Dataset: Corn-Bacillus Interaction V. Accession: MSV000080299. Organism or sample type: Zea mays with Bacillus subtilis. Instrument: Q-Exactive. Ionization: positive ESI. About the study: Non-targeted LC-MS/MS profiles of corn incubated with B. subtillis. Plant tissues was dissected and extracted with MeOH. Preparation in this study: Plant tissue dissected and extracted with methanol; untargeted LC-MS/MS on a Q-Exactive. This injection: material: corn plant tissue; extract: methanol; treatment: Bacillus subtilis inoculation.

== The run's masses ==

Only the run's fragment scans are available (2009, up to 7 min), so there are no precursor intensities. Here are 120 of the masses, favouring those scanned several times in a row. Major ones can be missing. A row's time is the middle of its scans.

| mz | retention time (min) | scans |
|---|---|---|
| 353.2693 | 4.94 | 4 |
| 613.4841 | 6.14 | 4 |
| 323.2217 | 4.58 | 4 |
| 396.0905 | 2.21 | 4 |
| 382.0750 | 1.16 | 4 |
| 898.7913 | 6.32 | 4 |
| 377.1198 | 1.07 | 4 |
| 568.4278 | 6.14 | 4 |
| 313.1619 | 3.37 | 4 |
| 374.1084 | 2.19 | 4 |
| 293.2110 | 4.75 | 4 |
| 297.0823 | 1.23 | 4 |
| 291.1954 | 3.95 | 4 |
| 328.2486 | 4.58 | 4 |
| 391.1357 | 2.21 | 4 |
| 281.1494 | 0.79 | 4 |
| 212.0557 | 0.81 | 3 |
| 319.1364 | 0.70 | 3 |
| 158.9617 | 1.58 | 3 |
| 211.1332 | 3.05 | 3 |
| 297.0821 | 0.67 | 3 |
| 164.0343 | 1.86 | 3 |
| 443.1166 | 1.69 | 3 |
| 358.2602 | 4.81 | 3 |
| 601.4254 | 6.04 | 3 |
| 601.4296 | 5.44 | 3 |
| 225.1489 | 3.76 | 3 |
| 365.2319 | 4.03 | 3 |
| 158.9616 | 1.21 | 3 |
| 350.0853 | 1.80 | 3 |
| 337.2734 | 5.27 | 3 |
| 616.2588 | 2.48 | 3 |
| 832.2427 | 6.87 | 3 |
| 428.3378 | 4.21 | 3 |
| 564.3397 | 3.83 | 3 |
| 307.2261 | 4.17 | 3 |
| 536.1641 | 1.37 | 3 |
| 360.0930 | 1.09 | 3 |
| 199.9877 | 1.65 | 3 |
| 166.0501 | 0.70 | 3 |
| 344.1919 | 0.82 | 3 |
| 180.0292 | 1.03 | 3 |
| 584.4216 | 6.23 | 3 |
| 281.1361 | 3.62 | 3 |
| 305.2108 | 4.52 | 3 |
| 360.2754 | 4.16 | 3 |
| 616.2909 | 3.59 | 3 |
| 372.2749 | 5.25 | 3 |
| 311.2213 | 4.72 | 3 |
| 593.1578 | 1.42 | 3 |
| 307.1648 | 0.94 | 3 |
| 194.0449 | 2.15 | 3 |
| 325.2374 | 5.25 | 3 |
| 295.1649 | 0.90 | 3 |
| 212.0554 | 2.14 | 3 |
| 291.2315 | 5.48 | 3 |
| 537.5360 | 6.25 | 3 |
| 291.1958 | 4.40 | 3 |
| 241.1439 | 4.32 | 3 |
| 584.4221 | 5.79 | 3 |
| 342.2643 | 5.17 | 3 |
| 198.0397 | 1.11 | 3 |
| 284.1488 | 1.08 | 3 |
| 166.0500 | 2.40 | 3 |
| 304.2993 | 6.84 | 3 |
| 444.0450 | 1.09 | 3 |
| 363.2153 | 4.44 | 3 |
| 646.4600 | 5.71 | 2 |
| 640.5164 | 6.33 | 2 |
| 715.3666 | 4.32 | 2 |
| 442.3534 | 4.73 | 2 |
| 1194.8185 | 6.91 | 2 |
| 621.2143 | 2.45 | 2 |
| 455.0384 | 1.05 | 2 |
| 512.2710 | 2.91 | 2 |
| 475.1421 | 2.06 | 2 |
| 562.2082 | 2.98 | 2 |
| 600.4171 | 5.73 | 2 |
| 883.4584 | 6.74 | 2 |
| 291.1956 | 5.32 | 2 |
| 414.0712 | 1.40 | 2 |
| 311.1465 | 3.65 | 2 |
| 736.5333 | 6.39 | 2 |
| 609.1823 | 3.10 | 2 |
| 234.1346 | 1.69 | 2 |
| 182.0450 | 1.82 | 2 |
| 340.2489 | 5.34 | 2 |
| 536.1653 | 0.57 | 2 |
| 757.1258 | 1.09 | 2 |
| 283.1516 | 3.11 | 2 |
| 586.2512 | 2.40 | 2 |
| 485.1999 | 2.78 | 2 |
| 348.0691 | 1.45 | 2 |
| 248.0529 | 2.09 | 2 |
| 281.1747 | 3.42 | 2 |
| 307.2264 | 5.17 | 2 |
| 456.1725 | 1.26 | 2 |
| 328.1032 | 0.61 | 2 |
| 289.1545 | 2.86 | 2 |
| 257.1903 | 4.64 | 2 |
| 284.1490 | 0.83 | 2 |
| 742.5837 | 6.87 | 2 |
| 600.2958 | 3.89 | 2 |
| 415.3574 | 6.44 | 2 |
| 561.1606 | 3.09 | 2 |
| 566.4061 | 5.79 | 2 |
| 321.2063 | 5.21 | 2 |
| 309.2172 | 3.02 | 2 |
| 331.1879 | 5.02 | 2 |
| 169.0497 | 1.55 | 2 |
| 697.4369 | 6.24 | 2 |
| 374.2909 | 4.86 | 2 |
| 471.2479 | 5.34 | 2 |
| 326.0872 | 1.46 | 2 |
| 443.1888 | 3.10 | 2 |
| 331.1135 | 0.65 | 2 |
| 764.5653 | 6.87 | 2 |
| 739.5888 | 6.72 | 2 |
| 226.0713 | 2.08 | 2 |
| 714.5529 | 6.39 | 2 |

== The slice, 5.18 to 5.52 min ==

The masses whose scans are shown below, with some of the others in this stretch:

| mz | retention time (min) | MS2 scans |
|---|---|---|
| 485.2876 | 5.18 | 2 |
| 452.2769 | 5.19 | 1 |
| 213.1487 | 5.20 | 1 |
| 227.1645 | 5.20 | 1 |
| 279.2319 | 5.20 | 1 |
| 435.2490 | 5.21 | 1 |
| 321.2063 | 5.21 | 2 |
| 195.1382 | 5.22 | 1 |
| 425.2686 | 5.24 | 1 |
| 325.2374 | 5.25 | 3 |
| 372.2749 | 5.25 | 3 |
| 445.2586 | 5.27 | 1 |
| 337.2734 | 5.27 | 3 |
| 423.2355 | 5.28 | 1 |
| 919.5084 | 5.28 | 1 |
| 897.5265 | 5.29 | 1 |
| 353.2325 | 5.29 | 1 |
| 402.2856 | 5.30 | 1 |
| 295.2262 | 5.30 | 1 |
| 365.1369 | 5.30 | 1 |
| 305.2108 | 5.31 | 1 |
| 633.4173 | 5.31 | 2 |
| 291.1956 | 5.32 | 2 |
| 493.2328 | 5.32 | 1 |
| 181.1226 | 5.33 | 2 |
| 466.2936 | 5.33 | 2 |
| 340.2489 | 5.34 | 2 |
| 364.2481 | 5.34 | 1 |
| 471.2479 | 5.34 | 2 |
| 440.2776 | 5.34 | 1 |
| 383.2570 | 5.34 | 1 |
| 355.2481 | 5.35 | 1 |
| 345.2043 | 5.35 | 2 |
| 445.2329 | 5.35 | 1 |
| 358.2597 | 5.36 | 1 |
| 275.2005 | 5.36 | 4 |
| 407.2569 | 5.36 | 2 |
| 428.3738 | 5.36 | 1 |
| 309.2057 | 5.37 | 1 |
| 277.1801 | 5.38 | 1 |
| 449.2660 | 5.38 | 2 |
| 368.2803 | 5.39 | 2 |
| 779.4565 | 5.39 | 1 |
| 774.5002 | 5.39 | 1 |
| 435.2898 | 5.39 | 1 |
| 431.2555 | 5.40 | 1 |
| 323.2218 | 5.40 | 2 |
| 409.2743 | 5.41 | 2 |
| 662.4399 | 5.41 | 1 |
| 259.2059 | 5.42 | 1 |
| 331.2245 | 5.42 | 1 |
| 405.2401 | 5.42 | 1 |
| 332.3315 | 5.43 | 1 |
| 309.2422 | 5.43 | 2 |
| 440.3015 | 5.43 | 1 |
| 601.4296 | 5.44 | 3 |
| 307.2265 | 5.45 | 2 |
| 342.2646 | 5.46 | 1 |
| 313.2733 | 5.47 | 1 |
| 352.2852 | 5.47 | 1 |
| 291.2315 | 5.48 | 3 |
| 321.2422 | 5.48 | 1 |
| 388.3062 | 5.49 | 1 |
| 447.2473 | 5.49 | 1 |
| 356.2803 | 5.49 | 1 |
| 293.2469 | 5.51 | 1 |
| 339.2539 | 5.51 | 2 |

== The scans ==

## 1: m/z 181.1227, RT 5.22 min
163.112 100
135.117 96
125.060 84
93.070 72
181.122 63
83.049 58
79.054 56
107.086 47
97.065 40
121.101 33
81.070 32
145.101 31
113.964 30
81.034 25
Composition C11H17O2+; not identified further.
Peak assignments:
  m/z 181.122 C11H17O2+ (precursor)
  m/z 163.112 C11H15O+ (H2O lost)
  m/z 145.101 C11H13+ (2 H2O lost)
  m/z 135.117 C10H15+ (CH2O2 lost)
  m/z 125.060 C7H9O2+ (C4H8 lost)
  m/z 107.086 C8H11+ (C3H6O2 lost)
  m/z 97.065 C6H9O+ (C5H8O lost)
  m/z 93.070 C7H9+ (C4H8O2 lost)
  m/z 83.049 C5H7O+ (C6H10O lost)
  m/z 81.070 C6H9+
  m/z 81.034 C5H5O+
  m/z 79.054 C6H7+

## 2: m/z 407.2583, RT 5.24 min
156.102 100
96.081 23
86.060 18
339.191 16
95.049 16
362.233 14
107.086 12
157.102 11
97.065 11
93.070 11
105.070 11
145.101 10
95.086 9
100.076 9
Tentative composition C27H35O3+. This scan alone may not settle the call. Much of the strong signal is not assigned to this ion.

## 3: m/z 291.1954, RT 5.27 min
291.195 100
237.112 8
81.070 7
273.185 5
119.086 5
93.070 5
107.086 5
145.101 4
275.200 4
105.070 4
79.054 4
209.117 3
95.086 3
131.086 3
Composition C18H27O3+; not identified further.
Peak assignments:
  m/z 291.195 C18H27O3+ (precursor)
  m/z 273.185 C18H25O2+ (H2O lost)
  m/z 209.117 C12H17O3+ (C6H10 lost)
  m/z 145.101 C11H13+
  m/z 131.086 C10H11+
  m/z 119.086 C9H11+
  m/z 107.086 C8H11+
  m/z 105.070 C8H9+
  m/z 95.086 C7H11+
  m/z 93.070 C7H9+
  m/z 81.070 C6H9+
  m/z 79.054 C6H7+

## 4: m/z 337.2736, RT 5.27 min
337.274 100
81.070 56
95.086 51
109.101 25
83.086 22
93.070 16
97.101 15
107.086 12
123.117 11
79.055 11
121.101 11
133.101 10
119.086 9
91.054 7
Tentatively the lipid MG 18:2 (C21H38O4, [M+H-H2O]+).
Peak assignments:
  m/z 337.274 C21H37O3+ (precursor)
  m/z 133.101 C10H13+
  m/z 123.117 C9H15+
  m/z 119.086 C9H11+
  m/z 109.101 C8H13+
  m/z 107.086 C8H11+
  m/z 97.101 C7H13+
  m/z 95.086 C7H11+
  m/z 93.070 C7H9+
  m/z 91.054 C7H7+
  m/z 83.086 C6H11+
  m/z 81.070 C6H9+
  m/z 79.055 C6H7+

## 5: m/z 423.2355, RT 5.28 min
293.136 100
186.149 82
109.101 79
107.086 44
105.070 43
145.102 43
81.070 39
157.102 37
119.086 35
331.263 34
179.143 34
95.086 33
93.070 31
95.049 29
Likely formula C21H36O7 ([M+Na]+, ion C21H36NaO7+).
Peak assignments:
  m/z 293.136 C14H22NaO5+
  m/z 179.143 C12H19O+
  m/z 157.102 C12H13+
  m/z 145.102 C11H13+
  m/z 119.086 C9H11+
  m/z 109.101 C8H13+
  m/z 107.086 C8H11+
  m/z 105.070 C8H9+
  m/z 95.086 C7H11+
  m/z 95.049 C6H7O+
  m/z 93.070 C7H9+
  m/z 81.070 C6H9+

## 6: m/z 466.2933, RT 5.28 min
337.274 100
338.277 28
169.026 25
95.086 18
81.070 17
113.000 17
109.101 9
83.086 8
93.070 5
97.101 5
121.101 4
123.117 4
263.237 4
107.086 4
Tentatively CCCCCC=CCC=CCCCCCCCC(=O)OCC(O)COP(=O)(O)OC or a related isomer (C22H41O7P, [M+NH4]+). Class: Glycerophospholipids.
Peak assignments:
  m/z 337.274 C21H37O3+
  m/z 263.237 C18H31O+
  m/z 169.026 C4H10O5P+
  m/z 123.117 C9H15+
  m/z 113.000 CH6O4P+
  m/z 109.101 C8H13+
  m/z 107.086 C8H11+
  m/z 97.101 C7H13+
  m/z 95.086 C7H11+
  m/z 93.070 C7H9+
  m/z 83.086 C6H11+
  m/z 81.070 C6H9+

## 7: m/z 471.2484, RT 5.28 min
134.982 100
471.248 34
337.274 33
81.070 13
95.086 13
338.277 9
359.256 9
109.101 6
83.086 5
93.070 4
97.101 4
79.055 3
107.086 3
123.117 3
Elutes with scan 6, and the two masses fit one molecule, C22H41O7P, as [M+NH4]+ there and [M+Na]+ here. That would make the ion C22H41NaO7P+.
Candidates for C22H41O7P [M+Na]+, with the chance of each:
  43% CCCCCC=CCC=CCCCCCCCC(=O)OCC(O)COP(=O)(O)OC
  6% CCCCCC=CCC=CCCCCCCCC(=O)OC(CO)COP(=O)(O)OC (in silico)
  51% other
Peak assignments:
  m/z 471.248 C22H41NaO7P+ (precursor)
  m/z 359.256 C21H36NaO3+
  m/z 134.982 CH5NaO4P+
  m/z 109.101 C8H13+
  m/z 95.086 C7H11+
  m/z 93.070 C7H9+
  m/z 83.086 C6H11+
  m/z 81.070 C6H9+

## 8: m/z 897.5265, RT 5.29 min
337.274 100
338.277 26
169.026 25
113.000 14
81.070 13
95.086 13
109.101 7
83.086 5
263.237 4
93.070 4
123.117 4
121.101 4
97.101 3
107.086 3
Elutes with scan 6, and together they fit one molecule, C22H41O7P, as [M+NH4]+ there and [2M+H]+ here. So this ion is probably C44H83O14P2+.
Peak assignments:
  m/z 337.274 C21H37O3+
  m/z 263.237 C18H31O+
  m/z 169.026 C4H10O5P+
  m/z 113.000 CH6O4P+
  m/z 109.101 C8H13+
  m/z 95.086 C7H11+
  m/z 83.086 C6H11+
  m/z 81.070 C6H9+

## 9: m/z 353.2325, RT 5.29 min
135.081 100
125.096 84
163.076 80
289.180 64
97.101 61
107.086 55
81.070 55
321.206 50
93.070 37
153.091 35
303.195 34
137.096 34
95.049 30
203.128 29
Composition C20H33O5+; not identified further.
Peak assignments:
  m/z 321.206 C19H29O4+ (CH4O lost)
  m/z 303.195 C19H27O3+
  m/z 289.180 C18H25O3+
  m/z 203.128 C10H19O4+
  m/z 163.076 C10H11O2+
  m/z 153.091 C9H13O2+
  m/z 137.096 C9H13O+
  m/z 135.081 C9H11O+
  m/z 125.096 C8H13O+
  m/z 107.086 C8H11+
  m/z 97.101 C7H13+
  m/z 95.049 C6H7O+
  m/z 93.070 C7H9+
  m/z 81.070 C6H9+

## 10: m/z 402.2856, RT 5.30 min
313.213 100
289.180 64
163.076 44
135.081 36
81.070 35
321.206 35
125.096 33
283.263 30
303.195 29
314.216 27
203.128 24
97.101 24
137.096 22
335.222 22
Likely formula C21H36O6 ([M+NH4]+, ion C21H40NO6+).
Peak assignments:
  m/z 335.222 C20H31O4+
  m/z 321.206 C19H29O4+
  m/z 303.195 C19H27O3+
  m/z 289.180 C18H25O3+
  m/z 283.263 C18H35O2+
  m/z 203.128 C10H19O4+
  m/z 163.076 C10H11O2+
  m/z 137.096 C9H13O+
  m/z 135.081 C9H11O+
  m/z 125.096 C8H13O+
  m/z 97.101 C7H13+
  m/z 81.070 C6H9+

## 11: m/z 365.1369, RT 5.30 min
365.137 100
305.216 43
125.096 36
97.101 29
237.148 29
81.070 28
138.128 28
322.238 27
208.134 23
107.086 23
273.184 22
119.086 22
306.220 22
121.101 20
Composition C20H22NaO5+; not identified further. Another ion of the same compound would help confirm this.

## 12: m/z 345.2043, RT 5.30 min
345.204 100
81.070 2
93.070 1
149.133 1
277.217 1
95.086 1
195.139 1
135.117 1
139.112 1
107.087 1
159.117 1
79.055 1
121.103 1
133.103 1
Likely formula C19H30O4 ([M+Na]+, ion C19H30NaO4+).
Candidates for C19H30O4 [M+Na]+, with the chance of each:
  7% decylubiquinone, CCCCCCCCCCC1=C(C)C(=O)C(OC)=C(OC)C1=O
  5% CC1OC(=O)C(=CCCCCCCCCCC=CC2CO2)C1O (in silico)
  88% other
Peak assignments:
  m/z 345.204 C19H30NaO4+ (precursor)
  m/z 277.217 C18H29O2+ (CHNaO2 lost)
  m/z 195.139 C12H19O2+
  m/z 159.117 C12H15+
  m/z 149.133 C11H17+
  m/z 139.112 C9H15O+
  m/z 135.117 C10H15+
  m/z 95.086 C7H11+
  m/z 93.070 C7H9+
  m/z 81.070 C6H9+
  m/z 79.055 C6H7+

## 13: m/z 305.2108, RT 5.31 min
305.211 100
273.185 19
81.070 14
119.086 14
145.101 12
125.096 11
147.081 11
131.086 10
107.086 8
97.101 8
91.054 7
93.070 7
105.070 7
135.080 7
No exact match. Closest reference: FA 18:3;O2 ([M+H-H2O]+ 293.2111), shifted by +12.0000 (+C). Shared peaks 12, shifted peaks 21. That gives C19H29O3+. The formula is firmer than the structure.
Peak assignments:
  m/z 305.211 C19H29O3+ (precursor)
  m/z 147.081 C10H11O+
  m/z 145.101 C11H13+
  m/z 135.080 C9H11O+
  m/z 131.086 C10H11+
  m/z 125.096 C8H13O+
  m/z 119.086 C9H11+
  m/z 107.086 C8H11+
  m/z 105.070 C8H9+
  m/z 97.101 C7H13+
  m/z 93.070 C7H9+
  m/z 91.054 C7H7+
  m/z 81.070 C6H9+

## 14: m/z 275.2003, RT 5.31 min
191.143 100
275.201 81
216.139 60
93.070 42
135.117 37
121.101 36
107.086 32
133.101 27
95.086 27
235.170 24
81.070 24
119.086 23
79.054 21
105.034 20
Composition C18H27O2+; not identified further.
Peak assignments:
  m/z 275.201 C18H27O2+ (precursor)
  m/z 235.170 C15H23O2+ (C3H4 lost)
  m/z 191.143 C13H19O+ (C5H8O lost)
  m/z 135.117 C10H15+
  m/z 133.101 C10H13+
  m/z 119.086 C9H11+
  m/z 107.086 C8H11+
  m/z 105.034 C7H5O+
  m/z 95.086 C7H11+
  m/z 93.070 C7H9+
  m/z 81.070 C6H9+
  m/z 79.054 C6H7+

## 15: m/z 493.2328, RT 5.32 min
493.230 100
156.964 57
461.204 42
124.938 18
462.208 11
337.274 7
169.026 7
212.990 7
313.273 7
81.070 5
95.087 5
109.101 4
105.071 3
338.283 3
Appears at about the same time as scan 6, and the two masses fit one molecule, C22H41O7P, as [M+NH4]+ there and [M+2Na-H]+ here. From this scan alone: Low-mass fragments fit 109.101 C8H13+, 81.070 C6H9+.

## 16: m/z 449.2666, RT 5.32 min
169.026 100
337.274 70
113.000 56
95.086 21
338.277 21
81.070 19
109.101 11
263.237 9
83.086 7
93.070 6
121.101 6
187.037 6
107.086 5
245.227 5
Elutes with scan 6, and together they fit one molecule, C22H41O7P, as [M+NH4]+ there and [M+H]+ here. The ion is then C22H42O7P+.
Candidates for C22H41O7P [M+H]+, with the chance of each:
  44% CCCCCC=CCC=CCCCCCCCC(=O)OCC(O)COP(=O)(O)OC
  5% CCCCCC=CCC=CCCCCCCCC(=O)OC(CO)COP(=O)(O)OC (in silico)
  51% other
Peak assignments:
  m/z 337.274 C21H37O3+
  m/z 263.237 C18H31O+
  m/z 245.227 C18H29+
  m/z 187.037 C4H12O6P+
  m/z 169.026 C4H10O5P+
  m/z 113.000 CH6O4P+
  m/z 109.101 C8H13+
  m/z 107.086 C8H11+
  m/z 95.086 C7H11+
  m/z 93.070 C7H9+
  m/z 83.086 C6H11+
  m/z 81.070 C6H9+

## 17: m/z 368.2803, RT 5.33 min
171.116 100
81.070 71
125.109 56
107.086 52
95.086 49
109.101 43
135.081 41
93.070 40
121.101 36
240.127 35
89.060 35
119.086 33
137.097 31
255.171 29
Composition C21H38NO4+; not identified further.

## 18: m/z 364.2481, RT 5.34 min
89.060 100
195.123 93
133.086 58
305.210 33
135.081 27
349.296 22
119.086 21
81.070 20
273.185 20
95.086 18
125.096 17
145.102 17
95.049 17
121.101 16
Neutral losses: C3H9NO2 to 273.185. Low-mass fragments fit 145.102 C11H13+, 125.096 C8H13O+, 119.086 C9H11+, 95.086 C7H11+, 89.060 C4H9O2+, 81.070 C6H9+. Often a marker: 89.060 (polyethylene glycol unit); isomers are possible.

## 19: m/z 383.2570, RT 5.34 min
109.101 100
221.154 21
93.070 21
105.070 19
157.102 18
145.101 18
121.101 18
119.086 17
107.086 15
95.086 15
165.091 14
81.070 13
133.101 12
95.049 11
Likely formula C25H34O3 ([M+H]+, ion C25H35O3+).
Candidates for C25H34O3 [M+H]+, with the chance of each:
  25% 5,6-epoxy-3-hydroxy-5,6-dihydro-12'-apo-beta-caroten-12'-al, CC(C=O)=CC=CC=C(C)C=CC=C(C)C=CC12OC1(C)CC(O)CC2(C)C
  4% CC(C=O)=CC=CC=C(C)C=CC=C(C)C=C=C1C(C)(C)CC(O)CC1(C)O
  3% CC(C=CC=C(C)C=CC1=C(C)C(=O)C(O)CC1(C)C)=CC=CC=C(C)CO (in silico)
  68% other
Peak assignments:
  m/z 221.154 C14H21O2+
  m/z 165.091 C10H13O2+
  m/z 157.102 C12H13+
  m/z 145.101 C11H13+
  m/z 133.101 C10H13+
  m/z 119.086 C9H11+
  m/z 109.101 C8H13+
  m/z 107.086 C8H11+
  m/z 105.070 C8H9+
  m/z 95.086 C7H11+
  m/z 95.049 C6H7O+
  m/z 93.070 C7H9+
  m/z 81.070 C6H9+

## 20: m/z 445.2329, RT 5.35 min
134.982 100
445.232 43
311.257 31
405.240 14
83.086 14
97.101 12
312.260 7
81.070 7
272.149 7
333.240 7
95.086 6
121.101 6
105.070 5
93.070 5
Likely formula C20H39O7P ([M+Na]+, ion C20H39NaO7P+).
Candidates for C20H39O7P [M+Na]+, with the chance of each:
  12% CCCCCCC=CCCCCCCCC(=O)OCC(O)COP(=O)(O)OC (in silico)
  88% other
Peak assignments:
  m/z 445.232 C20H39NaO7P+ (precursor)
  m/z 333.240 C19H34NaO3+
  m/z 134.982 CH5NaO4P+
  m/z 105.070 C8H9+
  m/z 97.101 C7H13+
  m/z 95.086 C7H11+
  m/z 93.070 C7H9+
  m/z 83.086 C6H11+
  m/z 81.070 C6H9+

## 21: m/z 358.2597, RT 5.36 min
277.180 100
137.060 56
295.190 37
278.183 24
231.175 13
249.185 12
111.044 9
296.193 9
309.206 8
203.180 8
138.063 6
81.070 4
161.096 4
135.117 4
Likely formula C19H32O5 ([M+NH4]+, ion C19H36NO5+).
Candidates for C19H32O5 [M+NH4]+, with the chance of each:
  38% COC(=O)CCCCCCCCCCC1(OC)OC(=O)C(C)=C1C
  62% other
Peak assignments:
  m/z 309.206 C18H29O4+
  m/z 295.190 C17H27O4+
  m/z 277.180 C17H25O3+
  m/z 249.185 C16H25O2+
  m/z 231.175 C16H23O+
  m/z 161.096 C11H13O+
  m/z 137.060 C8H9O2+
  m/z 111.044 C6H7O2+
  m/z 81.070 C6H9+

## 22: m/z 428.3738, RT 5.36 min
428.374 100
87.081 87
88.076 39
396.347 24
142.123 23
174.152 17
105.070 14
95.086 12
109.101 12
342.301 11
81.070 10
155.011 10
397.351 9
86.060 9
Composition C25H50NO4+; not identified further.
Peak assignments:
  m/z 428.374 C25H50NO4+ (precursor)
  m/z 396.347 C24H46NO3+ (CH4O lost)
  m/z 342.301 C20H40NO3+ (C5H10O lost)
  m/z 142.123 C8H16NO+
  m/z 109.101 C8H13+
  m/z 105.070 C8H9+
  m/z 95.086 C7H11+
  m/z 88.076 C4H10NO+
  m/z 87.081 C5H11O+
  m/z 86.060 C4H8NO+
  m/z 81.070 C6H9+

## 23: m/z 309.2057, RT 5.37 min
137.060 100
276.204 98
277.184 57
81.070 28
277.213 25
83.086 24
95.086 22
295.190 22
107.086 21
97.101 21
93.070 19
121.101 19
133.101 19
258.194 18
Likely formula C18H28O4 ([M+H]+, ion C18H29O4+). This scan alone may not settle the call.
Peak assignments:
  m/z 295.190 C17H27O4+ (CH2 lost)
  m/z 137.060 C8H9O2+
  m/z 133.101 C10H13+
  m/z 107.086 C8H11+
  m/z 97.101 C7H13+
  m/z 95.086 C7H11+
  m/z 93.070 C7H9+
  m/z 83.086 C6H11+
  m/z 81.070 C6H9+

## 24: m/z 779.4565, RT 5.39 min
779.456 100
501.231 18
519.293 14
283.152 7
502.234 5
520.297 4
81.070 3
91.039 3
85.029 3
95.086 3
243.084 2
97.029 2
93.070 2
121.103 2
Likely formula C40H68O13 ([M+Na]+, ion C40H68NaO13+).
Peak assignments:
  m/z 779.456 C40H68NaO13+ (precursor)
  m/z 283.152 C13H24NaO5+
  m/z 243.084 C9H16NaO6+
  m/z 97.029 C5H5O2+
  m/z 95.086 C7H11+
  m/z 93.070 C7H9+
  m/z 91.039 C3H7O3+
  m/z 85.029 C4H5O2+
  m/z 81.070 C6H9+

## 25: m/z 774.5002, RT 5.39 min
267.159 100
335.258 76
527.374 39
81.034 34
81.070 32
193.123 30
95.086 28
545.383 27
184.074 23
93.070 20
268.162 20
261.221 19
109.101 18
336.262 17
Comes out with scan 24, and together they fit one molecule, C40H68O13, as [M+Na]+ there and [M+NH4]+ here. That would make the ion C40H72NO13+.
Peak assignments:
  m/z 335.258 C21H35O3+
  m/z 267.159 C15H23O4+
  m/z 261.221 C18H29O+
  m/z 193.123 C12H17O2+
  m/z 109.101 C8H13+
  m/z 95.086 C7H11+
  m/z 93.070 C7H9+
  m/z 81.070 C6H9+
  m/z 81.034 C5H5O+

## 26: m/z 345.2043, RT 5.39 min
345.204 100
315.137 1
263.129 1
Composition C19H30NaO4+; not identified further. This scan alone may not settle the call.

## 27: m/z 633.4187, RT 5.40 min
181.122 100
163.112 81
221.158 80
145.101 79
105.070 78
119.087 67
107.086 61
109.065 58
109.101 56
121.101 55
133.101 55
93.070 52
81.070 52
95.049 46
Tentative composition C40H57O6+.
Peak assignments:
  m/z 181.122 C11H17O2+
  m/z 163.112 C11H15O+
  m/z 145.101 C11H13+
  m/z 133.101 C10H13+
  m/z 109.101 C8H13+
  m/z 109.065 C7H9O+
  m/z 107.086 C8H11+
  m/z 105.070 C8H9+
  m/z 95.049 C6H7O+
  m/z 93.070 C7H9+
  m/z 81.070 C6H9+

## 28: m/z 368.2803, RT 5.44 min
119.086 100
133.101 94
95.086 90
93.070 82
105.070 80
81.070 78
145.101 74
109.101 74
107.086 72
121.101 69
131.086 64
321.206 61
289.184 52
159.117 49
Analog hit: 7-hydroxy-1,4a-dimethyl-9-oxo-7-propan-2-yl-2,3,4,4b,5,6,10,10a-octahydrophenanthrene-1-carboxylic acid | CC(C)C1(O)C=C2C(=O)CC3C(C)(C(=O)O)CCCC3(C)C2CC1 | [M+NH4]+ | delta +16.0313 | +CH4. (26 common, 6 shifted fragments) Likely C21H34O4, observed as [M+NH4]+. The scaffold is a hypothesis.
Peak assignments:
  m/z 159.117 C12H15+
  m/z 145.101 C11H13+
  m/z 133.101 C10H13+
  m/z 131.086 C10H11+
  m/z 119.086 C9H11+
  m/z 109.101 C8H13+
  m/z 107.086 C8H11+
  m/z 105.070 C8H9+
  m/z 95.086 C7H11+
  m/z 93.070 C7H9+
  m/z 81.070 C6H9+

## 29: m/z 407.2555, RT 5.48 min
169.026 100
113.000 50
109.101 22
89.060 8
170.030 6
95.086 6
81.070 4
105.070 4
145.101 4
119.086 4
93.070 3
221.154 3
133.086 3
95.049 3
Tentative composition C20H40O6P+. Another ion of the same compound would help confirm this.
Peak assignments:
  m/z 169.026 C4H10O5P+
  m/z 113.000 CH6O4P+
  m/z 109.101 C8H13+
  m/z 105.070 C8H9+
  m/z 95.086 C7H11+
  m/z 89.060 C4H9O2+
  m/z 81.070 C6H9+

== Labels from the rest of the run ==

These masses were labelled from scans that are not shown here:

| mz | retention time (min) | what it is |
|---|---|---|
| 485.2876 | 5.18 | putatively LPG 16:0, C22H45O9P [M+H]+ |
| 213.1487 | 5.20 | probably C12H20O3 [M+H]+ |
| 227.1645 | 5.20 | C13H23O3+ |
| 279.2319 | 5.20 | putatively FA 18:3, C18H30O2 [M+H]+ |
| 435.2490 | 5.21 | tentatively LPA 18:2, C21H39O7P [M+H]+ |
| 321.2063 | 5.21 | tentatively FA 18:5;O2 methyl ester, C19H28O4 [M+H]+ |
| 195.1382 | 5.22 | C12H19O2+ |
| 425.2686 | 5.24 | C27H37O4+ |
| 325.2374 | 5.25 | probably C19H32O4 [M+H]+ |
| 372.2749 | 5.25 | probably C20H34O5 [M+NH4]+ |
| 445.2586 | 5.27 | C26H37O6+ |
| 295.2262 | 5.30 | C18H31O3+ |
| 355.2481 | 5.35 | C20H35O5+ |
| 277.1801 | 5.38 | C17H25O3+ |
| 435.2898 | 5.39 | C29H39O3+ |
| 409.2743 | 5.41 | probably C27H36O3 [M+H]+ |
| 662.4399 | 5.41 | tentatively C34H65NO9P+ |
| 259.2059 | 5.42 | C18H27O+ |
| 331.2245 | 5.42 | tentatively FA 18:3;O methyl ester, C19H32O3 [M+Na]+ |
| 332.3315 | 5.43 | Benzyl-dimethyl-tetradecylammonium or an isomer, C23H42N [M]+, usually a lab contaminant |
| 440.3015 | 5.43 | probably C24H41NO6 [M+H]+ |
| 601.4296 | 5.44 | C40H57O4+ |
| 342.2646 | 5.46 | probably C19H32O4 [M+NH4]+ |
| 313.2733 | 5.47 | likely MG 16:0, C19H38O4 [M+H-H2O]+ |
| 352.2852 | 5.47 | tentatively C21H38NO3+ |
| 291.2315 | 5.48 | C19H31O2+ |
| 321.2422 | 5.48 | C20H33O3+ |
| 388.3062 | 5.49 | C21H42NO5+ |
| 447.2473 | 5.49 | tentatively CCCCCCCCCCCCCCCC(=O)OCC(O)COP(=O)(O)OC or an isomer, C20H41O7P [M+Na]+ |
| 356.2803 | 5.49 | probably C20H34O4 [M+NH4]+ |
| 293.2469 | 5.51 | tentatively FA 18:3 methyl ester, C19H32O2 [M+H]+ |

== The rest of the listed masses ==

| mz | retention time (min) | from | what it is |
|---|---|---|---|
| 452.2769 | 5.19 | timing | probably [M+NH4]+ of the molecule that gives 435.2490 (tentatively LPA 18:2) |
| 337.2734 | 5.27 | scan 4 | tentatively MG 18:2, C21H38O4 [M+H-H2O]+ |
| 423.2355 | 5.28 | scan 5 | probably C21H36O7 [M+Na]+ |
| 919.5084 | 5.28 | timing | probably [2M+Na]+ of the molecule that gives 466.2936 (tentatively CCCCCC=CCC=CCCCCCCCC(=O)OCC(O)COP(=O)(O)OC or an isomer) |
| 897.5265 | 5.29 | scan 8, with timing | probably [2M+H]+ of the molecule that gives 466.2936 (tentatively CCCCCC=CCC=CCCCCCCCC(=O)OCC(O)COP(=O)(O)OC or an isomer) |
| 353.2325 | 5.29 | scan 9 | C20H33O5+ |
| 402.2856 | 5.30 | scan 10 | probably C21H36O6 [M+NH4]+ |
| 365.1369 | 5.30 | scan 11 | probably C20H22NaO5+ |
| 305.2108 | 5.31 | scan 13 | C19H29O3+ |
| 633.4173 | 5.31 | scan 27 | tentatively C40H57O6+ |
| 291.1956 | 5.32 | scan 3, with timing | probably [M+H-H2O]+ of the molecule that gives 309.2057 (C18H28O4) |
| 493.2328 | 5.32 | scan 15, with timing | probably [M+2Na-H]+ of the molecule that gives 466.2936 (tentatively CCCCCC=CCC=CCCCCCCCC(=O)OCC(O)COP(=O)(O)OC or an isomer) |
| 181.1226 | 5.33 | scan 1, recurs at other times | C11H17O2+ (perhaps background, or a peak's tail) |
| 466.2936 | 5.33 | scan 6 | tentatively CCCCCC=CCC=CCCCCCCCC(=O)OCC(O)COP(=O)(O)OC or an isomer, C22H41O7P [M+NH4]+ |
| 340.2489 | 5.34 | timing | probably [M+NH4]+ of the molecule that gives 345.2043 (C19H30O4) |
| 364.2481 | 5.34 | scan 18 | no label |
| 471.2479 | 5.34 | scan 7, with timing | probably [M+Na]+ of the molecule that gives 466.2936 (tentatively CCCCCC=CCC=CCCCCCCCC(=O)OCC(O)COP(=O)(O)OC or an isomer) |
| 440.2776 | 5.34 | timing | probably [M+NH4]+ of the molecule that gives 445.2329 (C20H39O7P) |
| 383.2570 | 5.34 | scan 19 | probably C25H34O3 [M+H]+ |
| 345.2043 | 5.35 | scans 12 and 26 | probably C19H30O4 [M+Na]+ |
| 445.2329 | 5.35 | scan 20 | probably C20H39O7P [M+Na]+ |
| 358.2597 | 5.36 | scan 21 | probably C19H32O5 [M+NH4]+ |
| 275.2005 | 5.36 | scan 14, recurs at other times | C18H27O2+ (perhaps background, or a peak's tail) |
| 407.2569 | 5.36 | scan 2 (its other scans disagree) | tentatively C27H35O3+ (the spectrum may be mixed) |
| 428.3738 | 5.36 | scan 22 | C25H50NO4+ |
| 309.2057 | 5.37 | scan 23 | probably C18H28O4 [M+H]+ |
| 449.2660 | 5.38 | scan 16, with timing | probably [M+H]+ of the molecule that gives 466.2936 (tentatively CCCCCC=CCC=CCCCCCCCC(=O)OCC(O)COP(=O)(O)OC or an isomer) |
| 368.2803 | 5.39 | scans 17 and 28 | probably C21H34O4 [M+NH4]+ |
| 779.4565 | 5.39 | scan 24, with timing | probably [M+Na]+ of the molecule that gives 774.5002 (C40H68O13) |
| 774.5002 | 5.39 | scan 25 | probably C40H68O13 [M+NH4]+ |
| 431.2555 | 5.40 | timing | probably [M+Na]+ of the molecule that gives 409.2743 (C27H36O3) |
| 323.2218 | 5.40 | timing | probably [M+H]+ of the molecule that gives 345.2043 (C19H30O4) |
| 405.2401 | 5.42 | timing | probably [M+Na]+ of the molecule that gives 383.2570 (C25H34O3) |
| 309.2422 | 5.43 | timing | probably [M+H]+ of the molecule that gives 331.2245 (tentatively FA 18:3;O methyl ester) |
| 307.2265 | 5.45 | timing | probably [M+H-H2O]+ of the molecule that gives 342.2646 (C19H32O4) |
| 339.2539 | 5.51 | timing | probably [M+H]+ of the molecule that gives 356.2803 (C20H34O4) |

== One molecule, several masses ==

- At 5.21 min, 2 masses probably come from one molecule, tentatively LPA 18:2 (C21H39O7P): 435.2490 [M+H]+ and 452.2769 [M+NH4]+.
- At 5.33 min, 6 masses probably come from one molecule, tentatively CCCCCC=CCC=CCCCCCCCC(=O)OCC(O)COP(=O)(O)OC or an isomer (C22H41O7P): 466.2936 [M+NH4]+, 449.2660 [M+H]+, 471.2479 [M+Na]+, 493.2328 [M+2Na-H]+, 897.5265 [2M+H]+ and 919.5084 [2M+Na]+.
- At 5.34 min, 2 masses probably come from one molecule, C25H34O3: 383.2570 [M+H]+ and 405.2401 [M+Na]+.
- At 5.35 min, 3 masses probably come from one molecule, C19H30O4: 345.2043 [M+Na]+, 323.2218 [M+H]+ and 340.2489 [M+NH4]+.
- At 5.35 min, 2 masses probably come from one molecule, C20H39O7P: 445.2329 [M+Na]+ and 440.2776 [M+NH4]+.
- At 5.37 min, 2 masses probably come from one molecule, C18H28O4: 309.2057 [M+H]+ and 291.1956 [M+H-H2O]+.
- At 5.39 min, 2 masses probably come from one molecule, C40H68O13: 774.5002 [M+NH4]+ and 779.4565 [M+Na]+.
- At 5.41 min, 2 masses probably come from one molecule, C27H36O3: 409.2743 [M+H]+ and 431.2555 [M+Na]+.
- At 5.42 min, 2 masses probably come from one molecule, tentatively FA 18:3;O methyl ester (C19H32O3): 331.2245 [M+Na]+ and 309.2422 [M+H]+.
- At 5.46 min, 2 masses probably come from one molecule, C19H32O4: 342.2646 [M+NH4]+ and 307.2265 [M+H-H2O]+.
- At 5.49 min, 2 masses probably come from one molecule, C20H34O4: 356.2803 [M+NH4]+ and 339.2539 [M+H]+.